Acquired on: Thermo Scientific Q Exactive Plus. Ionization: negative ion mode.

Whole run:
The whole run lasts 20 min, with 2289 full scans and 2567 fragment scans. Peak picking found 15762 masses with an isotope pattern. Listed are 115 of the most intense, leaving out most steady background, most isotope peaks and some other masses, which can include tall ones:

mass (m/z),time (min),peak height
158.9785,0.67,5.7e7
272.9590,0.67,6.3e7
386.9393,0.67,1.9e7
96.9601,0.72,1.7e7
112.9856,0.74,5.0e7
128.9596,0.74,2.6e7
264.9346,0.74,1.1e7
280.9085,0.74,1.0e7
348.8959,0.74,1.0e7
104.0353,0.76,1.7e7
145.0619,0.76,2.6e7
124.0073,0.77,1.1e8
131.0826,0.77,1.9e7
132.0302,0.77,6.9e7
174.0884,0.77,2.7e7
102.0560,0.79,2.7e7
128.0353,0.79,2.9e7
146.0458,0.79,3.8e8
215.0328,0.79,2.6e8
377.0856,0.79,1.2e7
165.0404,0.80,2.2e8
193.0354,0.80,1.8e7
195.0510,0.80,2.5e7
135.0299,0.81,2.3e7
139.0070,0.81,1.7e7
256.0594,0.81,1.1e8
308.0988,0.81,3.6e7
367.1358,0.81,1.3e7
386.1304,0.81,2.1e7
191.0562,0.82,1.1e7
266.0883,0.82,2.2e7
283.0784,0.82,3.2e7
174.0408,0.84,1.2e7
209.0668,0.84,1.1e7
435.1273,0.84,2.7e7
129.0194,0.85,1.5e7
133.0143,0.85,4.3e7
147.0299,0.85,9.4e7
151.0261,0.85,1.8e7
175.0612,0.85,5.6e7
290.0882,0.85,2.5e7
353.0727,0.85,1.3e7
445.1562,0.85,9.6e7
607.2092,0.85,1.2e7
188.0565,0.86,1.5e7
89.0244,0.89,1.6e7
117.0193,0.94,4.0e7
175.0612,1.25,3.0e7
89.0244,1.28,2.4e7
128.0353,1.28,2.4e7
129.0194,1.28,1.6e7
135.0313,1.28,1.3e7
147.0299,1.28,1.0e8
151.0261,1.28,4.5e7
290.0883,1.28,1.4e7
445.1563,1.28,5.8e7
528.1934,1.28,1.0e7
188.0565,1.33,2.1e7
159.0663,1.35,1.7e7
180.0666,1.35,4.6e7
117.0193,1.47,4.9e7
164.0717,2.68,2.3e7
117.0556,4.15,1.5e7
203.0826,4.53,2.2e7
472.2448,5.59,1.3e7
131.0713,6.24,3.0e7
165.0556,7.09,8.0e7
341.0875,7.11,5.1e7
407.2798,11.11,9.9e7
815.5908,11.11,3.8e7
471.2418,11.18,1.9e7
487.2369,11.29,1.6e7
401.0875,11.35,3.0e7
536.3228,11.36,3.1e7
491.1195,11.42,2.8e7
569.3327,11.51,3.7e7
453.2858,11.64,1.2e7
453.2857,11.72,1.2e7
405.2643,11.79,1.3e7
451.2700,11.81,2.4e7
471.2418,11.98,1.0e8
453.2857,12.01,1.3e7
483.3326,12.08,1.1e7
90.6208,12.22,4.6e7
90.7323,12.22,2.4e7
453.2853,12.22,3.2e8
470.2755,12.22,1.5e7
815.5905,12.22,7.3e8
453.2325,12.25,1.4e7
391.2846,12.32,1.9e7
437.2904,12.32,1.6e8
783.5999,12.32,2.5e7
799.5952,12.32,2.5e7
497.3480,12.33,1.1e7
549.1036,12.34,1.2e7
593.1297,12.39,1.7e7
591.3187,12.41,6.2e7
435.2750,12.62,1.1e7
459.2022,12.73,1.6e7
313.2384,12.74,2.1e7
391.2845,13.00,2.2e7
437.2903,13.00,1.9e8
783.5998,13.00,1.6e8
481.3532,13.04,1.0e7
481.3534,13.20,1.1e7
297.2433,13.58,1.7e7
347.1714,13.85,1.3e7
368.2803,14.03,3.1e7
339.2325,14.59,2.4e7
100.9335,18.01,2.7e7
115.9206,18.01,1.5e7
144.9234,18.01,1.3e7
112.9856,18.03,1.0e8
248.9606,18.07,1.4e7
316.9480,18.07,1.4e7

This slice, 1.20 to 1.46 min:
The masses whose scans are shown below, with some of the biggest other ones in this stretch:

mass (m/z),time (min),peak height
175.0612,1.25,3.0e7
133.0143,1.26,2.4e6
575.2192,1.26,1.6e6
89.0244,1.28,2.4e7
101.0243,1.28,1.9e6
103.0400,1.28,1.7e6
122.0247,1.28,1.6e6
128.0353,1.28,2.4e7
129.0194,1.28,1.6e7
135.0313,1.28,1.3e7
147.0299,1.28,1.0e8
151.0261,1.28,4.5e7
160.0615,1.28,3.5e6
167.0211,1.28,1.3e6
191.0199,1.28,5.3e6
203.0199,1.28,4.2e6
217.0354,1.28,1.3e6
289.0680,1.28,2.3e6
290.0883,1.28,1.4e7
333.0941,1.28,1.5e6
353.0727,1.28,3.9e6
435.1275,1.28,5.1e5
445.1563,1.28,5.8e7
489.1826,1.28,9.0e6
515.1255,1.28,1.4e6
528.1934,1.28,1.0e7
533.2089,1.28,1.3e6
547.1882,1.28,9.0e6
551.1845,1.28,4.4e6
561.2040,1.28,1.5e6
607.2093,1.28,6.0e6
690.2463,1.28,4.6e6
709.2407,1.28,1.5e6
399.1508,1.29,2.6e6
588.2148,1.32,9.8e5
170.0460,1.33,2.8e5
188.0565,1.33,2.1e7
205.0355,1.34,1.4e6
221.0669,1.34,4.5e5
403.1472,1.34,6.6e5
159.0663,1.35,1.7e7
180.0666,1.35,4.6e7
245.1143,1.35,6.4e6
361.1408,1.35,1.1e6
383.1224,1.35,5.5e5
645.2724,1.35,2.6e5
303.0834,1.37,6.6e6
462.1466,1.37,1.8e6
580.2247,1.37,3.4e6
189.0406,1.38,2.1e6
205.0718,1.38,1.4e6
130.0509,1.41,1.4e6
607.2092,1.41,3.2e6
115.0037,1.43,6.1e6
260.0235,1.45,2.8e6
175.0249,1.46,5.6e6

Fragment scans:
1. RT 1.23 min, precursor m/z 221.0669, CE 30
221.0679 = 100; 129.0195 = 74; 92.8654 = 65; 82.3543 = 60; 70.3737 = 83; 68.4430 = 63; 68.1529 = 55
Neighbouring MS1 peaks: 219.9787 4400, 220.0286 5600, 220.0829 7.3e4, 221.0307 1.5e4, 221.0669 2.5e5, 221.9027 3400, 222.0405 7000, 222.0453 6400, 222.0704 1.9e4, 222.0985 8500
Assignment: Tentative composition C8H13O7-. This scan alone may not settle the call. Much of the strong signal is not assigned to this ion.

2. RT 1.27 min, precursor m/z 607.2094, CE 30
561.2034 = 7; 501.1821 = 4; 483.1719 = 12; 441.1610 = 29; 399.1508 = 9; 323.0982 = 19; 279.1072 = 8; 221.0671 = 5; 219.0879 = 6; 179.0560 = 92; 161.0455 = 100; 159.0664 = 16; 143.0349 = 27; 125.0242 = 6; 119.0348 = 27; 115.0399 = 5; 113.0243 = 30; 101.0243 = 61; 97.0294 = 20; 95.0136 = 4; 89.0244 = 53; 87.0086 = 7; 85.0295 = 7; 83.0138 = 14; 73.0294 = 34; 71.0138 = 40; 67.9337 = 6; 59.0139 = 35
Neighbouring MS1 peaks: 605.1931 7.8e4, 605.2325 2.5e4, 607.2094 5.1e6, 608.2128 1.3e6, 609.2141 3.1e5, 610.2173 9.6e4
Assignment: Composition C22H39O19-; not identified further. Class: Organooxygen compounds.
Peaks: 59.0139 = C2H3O2-; 71.0138 = C3H3O2-; 73.0294 = C3H5O2-; 83.0138 = C4H3O2-; 85.0295 = C4H5O2-; 87.0086 = C3H3O3-; 89.0244 = C3H5O3-; 95.0136 = C5H3O2-; 97.0294 = C5H5O2-; 101.0243 = C4H5O3-; 113.0243 = C5H5O3-; 115.0399 = C5H7O3-; 119.0348 = C4H7O4-; 125.0242 = C6H5O3-; 143.0349 = C6H7O4-; 159.0664 = C7H11O4-; 161.0455 = C6H9O5-; 179.0560 = C6H11O6-; 219.0879 = C9H15O6-; 221.0671 = C8H13O7-; 323.0982 = C12H19O10-; 399.1508 = C15H27O12-; 441.1610 = C17H29O13- (loss of C5H10O6); 483.1719 = C19H31O14- (loss of C3H8O5); 501.1821 = C19H33O15- (loss of C3H6O4); 561.2034 = C21H37O17- (loss of CH2O2)

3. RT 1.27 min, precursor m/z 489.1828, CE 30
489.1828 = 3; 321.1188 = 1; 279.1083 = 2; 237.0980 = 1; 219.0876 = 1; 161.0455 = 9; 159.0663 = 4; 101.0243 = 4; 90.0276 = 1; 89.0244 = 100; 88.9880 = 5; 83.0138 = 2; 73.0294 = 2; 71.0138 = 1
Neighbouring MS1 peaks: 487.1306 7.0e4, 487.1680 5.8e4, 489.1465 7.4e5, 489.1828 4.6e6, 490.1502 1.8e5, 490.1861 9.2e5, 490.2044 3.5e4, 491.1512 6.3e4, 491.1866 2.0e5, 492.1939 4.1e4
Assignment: Tentative composition C18H33O15-.
Peaks: 88.9880 = C2HO4-; 89.0244 = C3H5O3-; 101.0243 = C4H5O3-; 161.0455 = C6H9O5-; 489.1828 = C18H33O15- (precursor)

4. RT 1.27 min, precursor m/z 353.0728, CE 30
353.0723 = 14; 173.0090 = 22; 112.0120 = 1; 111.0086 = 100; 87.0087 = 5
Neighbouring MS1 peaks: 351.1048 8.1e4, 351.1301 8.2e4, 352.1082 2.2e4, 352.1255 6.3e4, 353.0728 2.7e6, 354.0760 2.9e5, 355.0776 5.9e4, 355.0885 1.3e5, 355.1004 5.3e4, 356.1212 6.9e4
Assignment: Ion C12H17O12-, likely [M-H]- of C12H18O12; structure open.
Peaks: 87.0087 = C3H3O3-; 111.0086 = C5H3O3-; 173.0090 = C6H5O6- (loss of C6H12O6); 353.0723 = C12H17O12- (precursor)

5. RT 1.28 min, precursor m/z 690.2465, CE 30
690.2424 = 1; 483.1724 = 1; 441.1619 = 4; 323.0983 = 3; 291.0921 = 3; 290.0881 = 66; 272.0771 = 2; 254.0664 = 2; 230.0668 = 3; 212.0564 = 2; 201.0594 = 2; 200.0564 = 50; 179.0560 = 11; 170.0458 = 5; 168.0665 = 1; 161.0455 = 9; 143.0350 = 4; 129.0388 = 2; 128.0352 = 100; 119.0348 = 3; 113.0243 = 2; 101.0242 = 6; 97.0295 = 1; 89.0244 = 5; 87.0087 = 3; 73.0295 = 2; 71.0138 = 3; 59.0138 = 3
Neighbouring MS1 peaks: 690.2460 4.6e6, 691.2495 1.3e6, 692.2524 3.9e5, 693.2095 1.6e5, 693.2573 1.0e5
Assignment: Tentative composition C26H44NO20-.
Peaks: 89.0244 = C3H5O3-; 101.0242 = C4H5O3-; 128.0352 = C5H6NO3-; 161.0455 = C6H9O5-; 170.0458 = C7H8NO4-; 179.0560 = C6H11O6-; 200.0564 = C8H10NO5-; 290.0881 = C11H16NO8-; 690.2424 = C26H44NO20- (precursor)

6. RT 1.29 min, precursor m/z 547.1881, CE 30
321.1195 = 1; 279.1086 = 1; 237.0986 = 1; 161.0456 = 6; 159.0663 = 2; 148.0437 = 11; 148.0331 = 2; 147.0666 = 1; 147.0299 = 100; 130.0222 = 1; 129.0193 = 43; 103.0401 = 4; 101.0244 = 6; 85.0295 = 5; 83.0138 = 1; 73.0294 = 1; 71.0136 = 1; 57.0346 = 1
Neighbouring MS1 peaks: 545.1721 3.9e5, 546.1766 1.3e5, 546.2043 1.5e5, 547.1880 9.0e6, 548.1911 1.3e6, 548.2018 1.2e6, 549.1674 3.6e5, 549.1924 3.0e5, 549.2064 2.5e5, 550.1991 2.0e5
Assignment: Tentative composition C20H35O17-. This ion alone may not settle the call.
Peaks: 85.0295 = C4H5O2-; 101.0244 = C4H5O3-; 129.0193 = C5H5O4-; 147.0299 = C5H7O5-; 161.0456 = C6H9O5-

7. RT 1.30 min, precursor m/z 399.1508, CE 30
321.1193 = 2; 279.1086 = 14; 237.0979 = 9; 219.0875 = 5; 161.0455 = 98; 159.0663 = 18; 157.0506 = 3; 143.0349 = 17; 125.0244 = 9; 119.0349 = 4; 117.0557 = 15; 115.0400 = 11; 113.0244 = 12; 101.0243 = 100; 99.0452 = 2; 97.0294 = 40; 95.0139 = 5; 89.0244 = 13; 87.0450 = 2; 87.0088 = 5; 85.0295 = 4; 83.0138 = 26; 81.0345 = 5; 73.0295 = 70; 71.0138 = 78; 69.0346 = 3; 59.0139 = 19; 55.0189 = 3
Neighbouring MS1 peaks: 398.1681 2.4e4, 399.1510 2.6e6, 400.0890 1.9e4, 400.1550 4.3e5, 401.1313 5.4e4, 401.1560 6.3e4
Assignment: Ion C15H27O12-, likely [M-H]- of C15H28O12; structure open.
Peaks: 59.0139 = C2H3O2-; 71.0138 = C3H3O2-; 73.0295 = C3H5O2-; 81.0345 = C5H5O-; 83.0138 = C4H3O2-; 85.0295 = C4H5O2-; 87.0088 = C3H3O3-; 89.0244 = C3H5O3-; 95.0139 = C5H3O2-; 97.0294 = C5H5O2-; 101.0243 = C4H5O3-; 113.0244 = C5H5O3-; 115.0400 = C5H7O3-; 117.0557 = C5H9O3-; 119.0349 = C4H7O4-; 125.0244 = C6H5O3-; 143.0349 = C6H7O4-; 159.0663 = C7H11O4-; 161.0455 = C6H9O5-; 219.0875 = C9H15O6- (loss of C6H12O6); 237.0979 = C9H17O7- (loss of C6H10O5); 279.1086 = C11H19O8- (loss of C4H8O4)
Ranked candidates for C15H28O12 [M-H]-: CC(O)COC1C(O)C(CO)OC(OC2C(CO)OC(O)C(O)C2O)C1O 18%; CC(O)COCC1OC(OC2C(CO)OC(O)C(O)C2O)C(O)C(O)C1O (in silico) 4%; OCCCOCC1OC(OC2C(CO)OC(O)C(O)C2O)C(O)C(O)C1O 4%; CC(O)COC1C(OC2C(CO)OC(O)C(O)C2O)OC(CO)C(O)C1O 3%; other 71%

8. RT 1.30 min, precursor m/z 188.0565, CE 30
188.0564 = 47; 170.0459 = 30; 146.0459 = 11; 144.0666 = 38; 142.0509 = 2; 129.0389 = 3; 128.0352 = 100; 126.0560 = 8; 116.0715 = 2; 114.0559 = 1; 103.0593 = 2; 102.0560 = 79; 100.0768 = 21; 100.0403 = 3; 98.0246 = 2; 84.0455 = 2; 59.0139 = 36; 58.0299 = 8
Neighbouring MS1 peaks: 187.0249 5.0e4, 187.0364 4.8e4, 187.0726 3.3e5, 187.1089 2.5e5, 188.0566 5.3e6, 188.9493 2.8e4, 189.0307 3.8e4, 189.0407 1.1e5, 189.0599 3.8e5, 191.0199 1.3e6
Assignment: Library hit: N-acetyl-dl-glutamic acid; C7H11NO5; [M-H]-; CC(=O)NC(CCC(=O)O)C(=O)O. No standard was run, so an isomer is possible. (Organic acids and derivatives > Carboxylic acids and derivatives).
Peaks: 58.0299 = C2H4NO- (loss of C5H6O4); 59.0139 = C2H3O2- acetate or sugar cross-ring ion; 84.0455 = C4H6NO- (loss of C3H4O4); 100.0403 = C4H6NO2- (loss of C3H4O3); 100.0768 = C5H10NO- (loss of C2O4); 102.0560 = C4H8NO2- (loss of C3H2O3); 126.0560 = C6H8NO2- (loss of CH2O3); 128.0352 = C5H6NO3- from *CC(NC(C)=O)C(=O)O; 144.0666 = C6H10NO3- (loss of CO2); 146.0459 = C5H8NO4- (loss of C2H2O); 170.0459 = C7H8NO4- (loss of H2O); 188.0564 = C7H10NO5- (precursor)

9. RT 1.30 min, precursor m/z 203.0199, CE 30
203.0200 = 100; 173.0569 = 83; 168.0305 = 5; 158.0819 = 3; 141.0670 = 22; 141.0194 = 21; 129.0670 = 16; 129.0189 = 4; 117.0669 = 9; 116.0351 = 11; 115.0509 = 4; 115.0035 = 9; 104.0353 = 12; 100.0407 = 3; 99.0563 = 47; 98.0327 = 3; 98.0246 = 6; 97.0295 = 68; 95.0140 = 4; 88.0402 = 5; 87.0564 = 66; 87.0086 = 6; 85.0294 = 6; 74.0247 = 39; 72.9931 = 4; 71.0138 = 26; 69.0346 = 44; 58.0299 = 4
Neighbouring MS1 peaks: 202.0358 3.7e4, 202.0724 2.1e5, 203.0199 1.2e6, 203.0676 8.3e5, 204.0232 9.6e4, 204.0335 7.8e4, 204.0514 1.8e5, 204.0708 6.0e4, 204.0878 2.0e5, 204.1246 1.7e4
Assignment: Ion C7H7O7-, likely [M-H]- of C7H8O7; structure open. Much of the strong signal is not assigned to this ion.

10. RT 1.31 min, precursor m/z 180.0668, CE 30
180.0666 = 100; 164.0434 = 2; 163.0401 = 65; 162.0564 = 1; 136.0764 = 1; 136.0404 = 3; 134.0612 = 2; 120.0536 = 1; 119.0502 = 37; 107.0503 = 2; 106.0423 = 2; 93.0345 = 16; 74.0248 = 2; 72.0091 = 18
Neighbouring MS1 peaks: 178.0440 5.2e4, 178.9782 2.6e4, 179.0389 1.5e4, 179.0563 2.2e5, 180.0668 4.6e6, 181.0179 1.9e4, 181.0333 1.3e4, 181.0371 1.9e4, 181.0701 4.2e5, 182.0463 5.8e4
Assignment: C9H11NO3, seen as [M-H]-. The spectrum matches Tyrosine, NC(Cc1ccc(O)cc1)C(=O)O (MSI level 2). Class: Carboxylic acids and derivatives.
Peaks: 72.0091 = C2H2NO2- (loss of C7H8O); 74.0248 = C2H4NO2- glycinate; 93.0345 = C6H5O- from *c1ccc(O)cc1; 107.0503 = C7H7O- from *Cc1ccc(O)cc1; 119.0502 = C8H7O- (loss of CH3NO2); 134.0612 = C8H8NO- (loss of CH2O2); 136.0764 = C8H10NO- (loss of CO2); 162.0564 = C9H8NO2- (loss of H2O); 163.0401 = C9H7O3- (loss of NH3); 180.0666 = C9H10NO3- (precursor)

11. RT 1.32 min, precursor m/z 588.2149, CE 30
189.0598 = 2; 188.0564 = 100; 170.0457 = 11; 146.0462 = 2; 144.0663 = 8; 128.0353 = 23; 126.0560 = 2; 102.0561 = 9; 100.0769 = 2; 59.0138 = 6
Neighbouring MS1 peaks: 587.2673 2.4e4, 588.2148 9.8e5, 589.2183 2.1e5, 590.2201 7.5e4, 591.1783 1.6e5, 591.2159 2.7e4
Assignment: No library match. No confident formula.

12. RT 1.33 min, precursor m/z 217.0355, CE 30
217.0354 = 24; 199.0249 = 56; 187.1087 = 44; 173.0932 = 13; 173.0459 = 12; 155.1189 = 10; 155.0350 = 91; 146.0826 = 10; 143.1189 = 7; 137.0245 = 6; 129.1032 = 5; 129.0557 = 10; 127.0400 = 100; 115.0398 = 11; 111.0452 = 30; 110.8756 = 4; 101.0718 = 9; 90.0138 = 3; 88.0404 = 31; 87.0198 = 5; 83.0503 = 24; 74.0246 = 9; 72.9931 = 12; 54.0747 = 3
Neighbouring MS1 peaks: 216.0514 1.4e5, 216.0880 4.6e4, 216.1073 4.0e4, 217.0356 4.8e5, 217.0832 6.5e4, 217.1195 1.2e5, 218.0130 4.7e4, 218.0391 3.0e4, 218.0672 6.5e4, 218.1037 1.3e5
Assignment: Ion C8H9O7-, likely [M-H]- of C8H10O7; structure open.
Peaks: 72.9931 = C2HO3- (loss of C6H8O4); 83.0503 = C5H7O- (loss of C3H2O6); 111.0452 = C6H7O2- (loss of C2H2O5); 115.0398 = C5H7O3- (loss of C3H2O4); 127.0400 = C6H7O3- (loss of C2H2O4); 129.0557 = C6H9O3- (loss of C2O4); 137.0245 = C7H5O3- (loss of CH4O4); 155.0350 = C7H7O4- (loss of CH2O3); 173.0459 = C7H9O5- (loss of CO2); 199.0249 = C8H7O6- (loss of H2O); 217.0354 = C8H9O7- (precursor)
Ranked candidates for C8H10O7 [M-H]-: 1-hydroxypent-2-ene-1,2,5-tricarboxylic acid, O=C(O)CCC=C(C(=O)O)C(O)C(=O)O 10%; O=C(O)CCC(CC(=O)C(=O)O)C(=O)O (in silico) 6%; 3-(carboxymethyl)-2-oxohexanedioic acid, O=C(O)CCC(CC(=O)O)C(=O)C(=O)O 5%; O=C1CCC(CC(O)C(=O)O)(C(=O)O)O1 (in silico) 3%; other 76%

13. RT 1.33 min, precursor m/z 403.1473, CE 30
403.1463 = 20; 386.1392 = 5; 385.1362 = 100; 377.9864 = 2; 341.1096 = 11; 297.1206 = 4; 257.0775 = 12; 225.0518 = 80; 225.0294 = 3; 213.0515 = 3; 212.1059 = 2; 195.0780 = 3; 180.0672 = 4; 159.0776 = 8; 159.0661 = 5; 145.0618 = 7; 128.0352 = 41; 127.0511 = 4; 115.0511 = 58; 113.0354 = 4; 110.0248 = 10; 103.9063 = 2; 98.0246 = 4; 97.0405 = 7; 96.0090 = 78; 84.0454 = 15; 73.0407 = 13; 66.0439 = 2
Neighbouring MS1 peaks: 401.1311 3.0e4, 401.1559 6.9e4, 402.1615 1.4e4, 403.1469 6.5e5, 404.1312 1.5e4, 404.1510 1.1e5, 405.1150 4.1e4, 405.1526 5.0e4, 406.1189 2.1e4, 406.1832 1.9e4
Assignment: Ion C15H23N4O9-, likely [M-H]- of C15H24N4O9; structure open.
Peaks: 73.0407 = C2H5N2O-; 84.0454 = C4H6NO-; 96.0090 = C4H2NO2-; 97.0405 = C4H5N2O-; 110.0248 = C5H4NO2-; 115.0511 = C4H7N2O2-; 128.0352 = C5H6NO3-; 145.0618 = C5H9N2O3-; 159.0661 = C7H11O4-; 159.0776 = C6H11N2O3-; 180.0672 = C9H10NO3-; 225.0518 = C9H9N2O5- (loss of C6H14N2O4); 257.0775 = C10H13N2O6- (loss of C5H10N2O3); 297.1206 = C12H17N4O5- (loss of C3H6O4); 341.1096 = C13H17N4O7- (loss of C2H6O2); 385.1362 = C15H21N4O8- (loss of H2O); 403.1463 = C15H23N4O9- (precursor)
Ranked candidates for C15H24N4O9 [M-H]-: Glu-Glu-Gln, NC(=O)CCC(NC(=O)C(CCC(=O)O)NC(=O)C(N)CCC(=O)O)C(=O)O 7%; CC(O)C(=O)NC(C)C(=O)NC(CC(=O)O)C(=O)NC(CCC(N)=O)C(=O)O (in silico) 4%; other 89%

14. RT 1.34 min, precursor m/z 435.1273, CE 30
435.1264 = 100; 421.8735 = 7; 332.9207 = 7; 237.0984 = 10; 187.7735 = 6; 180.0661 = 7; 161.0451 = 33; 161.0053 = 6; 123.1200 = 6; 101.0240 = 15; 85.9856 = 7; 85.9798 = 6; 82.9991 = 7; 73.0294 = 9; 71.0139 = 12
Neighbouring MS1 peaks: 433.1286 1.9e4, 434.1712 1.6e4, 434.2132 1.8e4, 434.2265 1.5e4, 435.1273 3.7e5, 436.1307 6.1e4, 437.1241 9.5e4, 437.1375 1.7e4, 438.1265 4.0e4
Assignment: Comes out with scan 7, and the two masses fit one molecule, C15H28O12, as [M-H]- there and [M+Cl]- here. The ion is then C15H28ClO12-.
Peaks: 71.0139 = C3H3O2-; 73.0294 = C3H5O2-; 101.0240 = C4H5O3-; 161.0451 = C6H9O5-; 237.0984 = C9H17O7- (loss of C6H11ClO5); 435.1264 = C15H28ClO12- (precursor)

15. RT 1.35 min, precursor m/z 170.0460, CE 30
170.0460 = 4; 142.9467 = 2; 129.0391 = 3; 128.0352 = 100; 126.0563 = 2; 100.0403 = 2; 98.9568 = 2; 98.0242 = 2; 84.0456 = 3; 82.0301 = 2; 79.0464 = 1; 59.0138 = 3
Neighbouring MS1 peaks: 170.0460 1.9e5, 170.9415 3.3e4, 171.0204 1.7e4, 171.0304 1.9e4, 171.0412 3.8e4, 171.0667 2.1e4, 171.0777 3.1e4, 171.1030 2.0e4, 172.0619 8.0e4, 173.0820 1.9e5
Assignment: Comes out with scan 8, and together they fit one molecule, C7H11NO5, as [M-H]- there and [M-H-H2O]- here. That would make the ion C7H8NO4-.
Peaks: 128.0352 = C5H6NO3- (loss of C2H2O); 170.0460 = C7H8NO4- (precursor)

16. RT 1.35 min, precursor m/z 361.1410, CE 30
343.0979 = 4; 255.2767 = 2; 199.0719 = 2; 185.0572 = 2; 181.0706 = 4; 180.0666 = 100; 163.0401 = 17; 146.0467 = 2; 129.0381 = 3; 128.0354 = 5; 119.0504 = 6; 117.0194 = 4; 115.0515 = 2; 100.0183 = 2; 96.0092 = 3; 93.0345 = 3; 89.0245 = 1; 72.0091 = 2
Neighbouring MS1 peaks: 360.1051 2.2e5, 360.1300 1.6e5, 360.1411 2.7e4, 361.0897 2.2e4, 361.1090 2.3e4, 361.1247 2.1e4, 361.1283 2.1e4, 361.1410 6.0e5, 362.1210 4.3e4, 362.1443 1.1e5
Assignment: Appears at about the same time as scan 10, and together they fit one molecule, C9H11NO3, as [M-H]- there and [2M-H]- here. That would make the ion C18H21N2O6-.
Peaks: 119.0504 = C8H7O-; 128.0354 = C5H6NO3-; 163.0401 = C9H7O3- (loss of C9H14N2O3); 180.0666 = C9H10NO3- (loss of C9H11NO3)

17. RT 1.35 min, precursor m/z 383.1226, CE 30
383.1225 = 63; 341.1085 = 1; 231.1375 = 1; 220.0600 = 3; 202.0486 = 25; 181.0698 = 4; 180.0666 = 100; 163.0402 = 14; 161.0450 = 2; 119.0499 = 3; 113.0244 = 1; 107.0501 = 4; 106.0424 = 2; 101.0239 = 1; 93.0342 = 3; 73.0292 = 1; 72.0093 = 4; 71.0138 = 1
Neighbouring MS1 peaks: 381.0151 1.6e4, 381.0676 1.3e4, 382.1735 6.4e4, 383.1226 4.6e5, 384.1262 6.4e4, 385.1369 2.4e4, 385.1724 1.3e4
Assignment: Comes out with scan 10, and the two masses fit one molecule, C9H11NO3, as [M-H]- there and [2M+Na-2H]- here. So this ion is probably C18H20N2NaO6-.
Peaks: 72.0093 = C2H2NO2-; 163.0402 = C9H7O3-; 180.0666 = C9H10NO3-; 202.0486 = C9H9NNaO3- (loss of C9H11NO3); 383.1225 = C18H20N2NaO6- (precursor)

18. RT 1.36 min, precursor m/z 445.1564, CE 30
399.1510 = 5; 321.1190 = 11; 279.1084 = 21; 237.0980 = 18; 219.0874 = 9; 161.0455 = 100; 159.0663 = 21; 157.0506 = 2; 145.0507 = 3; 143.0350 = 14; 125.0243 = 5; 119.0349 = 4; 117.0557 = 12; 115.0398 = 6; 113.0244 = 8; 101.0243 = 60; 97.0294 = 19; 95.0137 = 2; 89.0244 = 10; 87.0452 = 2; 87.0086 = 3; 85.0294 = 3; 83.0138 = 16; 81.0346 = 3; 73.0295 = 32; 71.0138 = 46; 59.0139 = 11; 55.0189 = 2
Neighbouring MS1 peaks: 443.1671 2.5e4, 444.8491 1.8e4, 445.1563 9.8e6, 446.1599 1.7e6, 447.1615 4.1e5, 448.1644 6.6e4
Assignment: Comes out with scan 7, and the two masses fit one molecule, C15H28O12, as [M-H]- there and [M+HCOO]- here. So this ion is probably C16H29O14-.
Peaks: 59.0139 = C2H3O2-; 71.0138 = C3H3O2-; 73.0295 = C3H5O2-; 83.0138 = C4H3O2-; 89.0244 = C3H5O3-; 97.0294 = C5H5O2-; 101.0243 = C4H5O3-; 113.0244 = C5H5O3-; 115.0398 = C5H7O3-; 117.0557 = C5H9O3-; 119.0349 = C4H7O4-; 125.0243 = C6H5O3-; 143.0350 = C6H7O4-; 159.0663 = C7H11O4-; 161.0455 = C6H9O5-; 219.0874 = C9H15O6-; 237.0980 = C9H17O7-; 279.1084 = C11H19O8- (loss of C5H10O6); 321.1190 = C13H21O9- (loss of C3H8O5); 399.1510 = C15H27O12- (loss of CH2O2)

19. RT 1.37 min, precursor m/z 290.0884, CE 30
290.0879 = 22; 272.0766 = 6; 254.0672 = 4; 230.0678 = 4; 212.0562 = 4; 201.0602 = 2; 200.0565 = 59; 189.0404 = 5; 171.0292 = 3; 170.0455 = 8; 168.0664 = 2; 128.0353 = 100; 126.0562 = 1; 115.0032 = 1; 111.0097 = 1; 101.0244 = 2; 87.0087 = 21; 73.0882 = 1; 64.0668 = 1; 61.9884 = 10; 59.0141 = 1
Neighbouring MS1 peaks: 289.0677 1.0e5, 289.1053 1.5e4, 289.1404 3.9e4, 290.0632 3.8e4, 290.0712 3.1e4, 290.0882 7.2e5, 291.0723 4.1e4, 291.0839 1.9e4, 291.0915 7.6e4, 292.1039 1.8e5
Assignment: Ion C11H16NO8-, likely [M-H]- of C11H17NO8; structure open. Class: Carboxylic acids and derivatives.
Peaks: 87.0087 = C3H3O3-; 128.0353 = C5H6NO3- (loss of C6H10O5); 170.0455 = C7H8NO4- (loss of C4H8O4); 189.0404 = C7H9O6- (loss of C4H7NO2); 200.0565 = C8H10NO5- (loss of C3H6O3); 212.0562 = C9H10NO5- (loss of C2H6O3); 272.0766 = C11H14NO7- (loss of H2O); 290.0879 = C11H16NO8- (precursor)

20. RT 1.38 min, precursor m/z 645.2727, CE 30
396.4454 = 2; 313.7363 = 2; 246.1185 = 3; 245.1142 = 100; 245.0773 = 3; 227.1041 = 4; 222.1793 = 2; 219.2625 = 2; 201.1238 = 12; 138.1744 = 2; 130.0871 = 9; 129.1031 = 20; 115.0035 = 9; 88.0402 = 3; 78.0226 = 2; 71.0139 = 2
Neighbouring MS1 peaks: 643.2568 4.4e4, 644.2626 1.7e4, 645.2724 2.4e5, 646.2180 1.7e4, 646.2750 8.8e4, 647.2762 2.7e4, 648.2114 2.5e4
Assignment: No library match. No confident formula.

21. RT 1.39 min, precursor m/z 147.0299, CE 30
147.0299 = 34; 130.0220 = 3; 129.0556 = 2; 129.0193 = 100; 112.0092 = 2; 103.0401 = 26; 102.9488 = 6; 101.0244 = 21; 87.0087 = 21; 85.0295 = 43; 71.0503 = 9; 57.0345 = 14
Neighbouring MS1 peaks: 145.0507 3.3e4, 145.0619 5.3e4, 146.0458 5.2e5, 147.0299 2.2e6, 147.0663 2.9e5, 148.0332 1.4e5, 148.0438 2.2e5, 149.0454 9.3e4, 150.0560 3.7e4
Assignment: Composition C5H7O5-; not identified further. Class: Hydroxy acids and derivatives.
Peaks: 57.0345 = C3H5O- (loss of C2H2O4); 85.0295 = C4H5O2- (loss of CH2O3); 87.0087 = C3H3O3- (loss of C2H4O2); 101.0244 = C4H5O3- (loss of CH2O2); 103.0401 = C4H7O3- (loss of CO2); 129.0193 = C5H5O4- (loss of H2O); 147.0299 = C5H7O5- (precursor)

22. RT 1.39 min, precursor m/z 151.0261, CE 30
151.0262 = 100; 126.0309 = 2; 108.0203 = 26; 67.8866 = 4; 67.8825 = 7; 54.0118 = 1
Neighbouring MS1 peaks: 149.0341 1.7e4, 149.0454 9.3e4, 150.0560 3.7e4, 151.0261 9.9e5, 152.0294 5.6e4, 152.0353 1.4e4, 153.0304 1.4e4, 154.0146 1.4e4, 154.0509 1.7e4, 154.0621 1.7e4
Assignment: Composition C5H3N4O2-; not identified further. May be an in-source fragment.
Peaks: 108.0203 = C4H2N3O- (loss of HNCO); 151.0262 = C5H3N4O2- (precursor)

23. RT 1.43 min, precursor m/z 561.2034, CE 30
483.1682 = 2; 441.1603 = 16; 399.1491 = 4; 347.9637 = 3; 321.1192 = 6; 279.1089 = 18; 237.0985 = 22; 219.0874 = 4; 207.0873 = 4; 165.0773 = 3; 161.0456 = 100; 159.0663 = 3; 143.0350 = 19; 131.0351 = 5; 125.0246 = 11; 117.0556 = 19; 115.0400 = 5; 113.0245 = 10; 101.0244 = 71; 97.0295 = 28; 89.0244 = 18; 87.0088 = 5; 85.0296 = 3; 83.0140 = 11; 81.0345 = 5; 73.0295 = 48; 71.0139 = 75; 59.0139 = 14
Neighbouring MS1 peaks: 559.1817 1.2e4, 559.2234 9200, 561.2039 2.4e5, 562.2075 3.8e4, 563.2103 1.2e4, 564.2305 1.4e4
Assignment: Ion C21H37O17-, likely [M-H]- of C21H38O17; structure open. Class: Organooxygen compounds.
Peaks: 59.0139 = C2H3O2-; 71.0139 = C3H3O2-; 73.0295 = C3H5O2-; 81.0345 = C5H5O-; 83.0140 = C4H3O2-; 87.0088 = C3H3O3-; 89.0244 = C3H5O3-; 97.0295 = C5H5O2-; 101.0244 = C4H5O3-; 113.0245 = C5H5O3-; 115.0400 = C5H7O3-; 117.0556 = C5H9O3-; 125.0246 = C6H5O3-; 131.0351 = C5H7O4-; 143.0350 = C6H7O4-; 161.0456 = C6H9O5-; 219.0874 = C9H15O6-; 237.0985 = C9H17O7-; 279.1089 = C11H19O8-; 321.1192 = C13H21O9-; 441.1603 = C17H29O13- (loss of C4H8O4)

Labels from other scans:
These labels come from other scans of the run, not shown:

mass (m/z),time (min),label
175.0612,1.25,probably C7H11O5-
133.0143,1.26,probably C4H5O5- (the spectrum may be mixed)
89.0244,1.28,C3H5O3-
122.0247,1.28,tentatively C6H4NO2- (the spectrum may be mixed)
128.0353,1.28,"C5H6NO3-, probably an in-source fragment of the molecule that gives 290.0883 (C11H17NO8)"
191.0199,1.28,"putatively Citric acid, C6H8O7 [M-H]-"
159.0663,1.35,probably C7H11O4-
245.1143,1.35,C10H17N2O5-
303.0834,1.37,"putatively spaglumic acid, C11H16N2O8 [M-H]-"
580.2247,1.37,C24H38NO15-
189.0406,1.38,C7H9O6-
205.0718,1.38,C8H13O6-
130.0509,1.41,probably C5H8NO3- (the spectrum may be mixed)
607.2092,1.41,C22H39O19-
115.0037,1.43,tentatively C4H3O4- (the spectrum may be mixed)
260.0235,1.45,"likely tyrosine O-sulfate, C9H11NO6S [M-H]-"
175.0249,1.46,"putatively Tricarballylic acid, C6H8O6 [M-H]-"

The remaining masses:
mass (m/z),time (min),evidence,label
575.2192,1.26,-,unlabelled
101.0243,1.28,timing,probably an in-source fragment of the molecule that gives 399.1508 (C15H28O12)
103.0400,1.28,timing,probably an in-source fragment of the molecule that gives 147.0299 (C5H7O5-)
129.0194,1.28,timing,probably an in-source fragment of the molecule that gives 147.0299 (C5H7O5-)
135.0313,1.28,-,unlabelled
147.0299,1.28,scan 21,C5H7O5-
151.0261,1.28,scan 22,C5H3N4O2-
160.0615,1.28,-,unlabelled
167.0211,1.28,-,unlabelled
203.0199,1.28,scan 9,probably C7H8O7 [M-H]- (the spectrum may be mixed)
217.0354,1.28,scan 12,probably C8H10O7 [M-H]-
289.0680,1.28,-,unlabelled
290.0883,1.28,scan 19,probably C11H17NO8 [M-H]-
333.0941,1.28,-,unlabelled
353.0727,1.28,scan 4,probably C12H18O12 [M-H]-
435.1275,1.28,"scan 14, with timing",probably [M+Cl]- of the molecule that gives 399.1508 (C15H28O12)
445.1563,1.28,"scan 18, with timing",probably [M+HCOO]- of the molecule that gives 399.1508 (C15H28O12)
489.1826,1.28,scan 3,tentatively C18H33O15-
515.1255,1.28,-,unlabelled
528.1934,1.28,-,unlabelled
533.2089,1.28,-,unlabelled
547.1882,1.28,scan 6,tentatively C20H35O17-
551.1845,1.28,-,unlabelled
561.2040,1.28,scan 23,probably C21H38O17 [M-H]-
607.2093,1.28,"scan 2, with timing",probably [M+HCOO]- of the molecule that gives 561.2040 (C21H38O17)
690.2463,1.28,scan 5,tentatively C26H44NO20-
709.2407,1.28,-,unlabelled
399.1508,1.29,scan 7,probably C15H28O12 [M-H]-
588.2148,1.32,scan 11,unlabelled
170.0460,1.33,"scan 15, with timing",probably [M-H-H2O]- of the molecule that gives 188.0565 (putatively N-acetyl-dl-glutamic acid)
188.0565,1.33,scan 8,"putatively N-acetyl-dl-glutamic acid, C7H11NO5 [M-H]-"
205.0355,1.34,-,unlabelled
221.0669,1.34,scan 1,tentatively C8H13O7- (the spectrum may be mixed)
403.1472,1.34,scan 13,probably C15H24N4O9 [M-H]-
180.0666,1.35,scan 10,"putatively Tyrosine, C9H11NO3 [M-H]-"
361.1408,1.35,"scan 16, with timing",probably [2M-H]- of the molecule that gives 180.0666 (putatively Tyrosine)
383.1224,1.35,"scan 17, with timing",probably [2M+Na-2H]- of the molecule that gives 180.0666 (putatively Tyrosine)
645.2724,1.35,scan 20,unlabelled
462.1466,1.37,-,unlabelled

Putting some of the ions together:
- At 1.28 min, 2 masses probably come from one molecule, C11H17NO8: 290.0883 [M-H]- and 128.0353 fragment.
- At 1.28 min, 2 masses probably come from one molecule, C21H38O17: 561.2040 [M-H]- and 607.2093 [M+HCOO]-.
- At 1.29 min, 4 masses probably come from one molecule, C15H28O12: 399.1508 [M-H]-, 445.1563 [M+HCOO]-, 435.1275 [M+Cl]- and 101.0243 fragment.
- At 1.33 min, 2 masses probably come from one molecule, putatively N-acetyl-dl-glutamic acid (C7H11NO5): 188.0565 [M-H]- and 170.0460 [M-H-H2O]-.
- At 1.35 min, 3 masses probably come from one molecule, putatively Tyrosine (C9H11NO3): 180.0666 [M-H]-, 361.1408 [2M-H]- and 383.1224 [2M+Na-2H]-.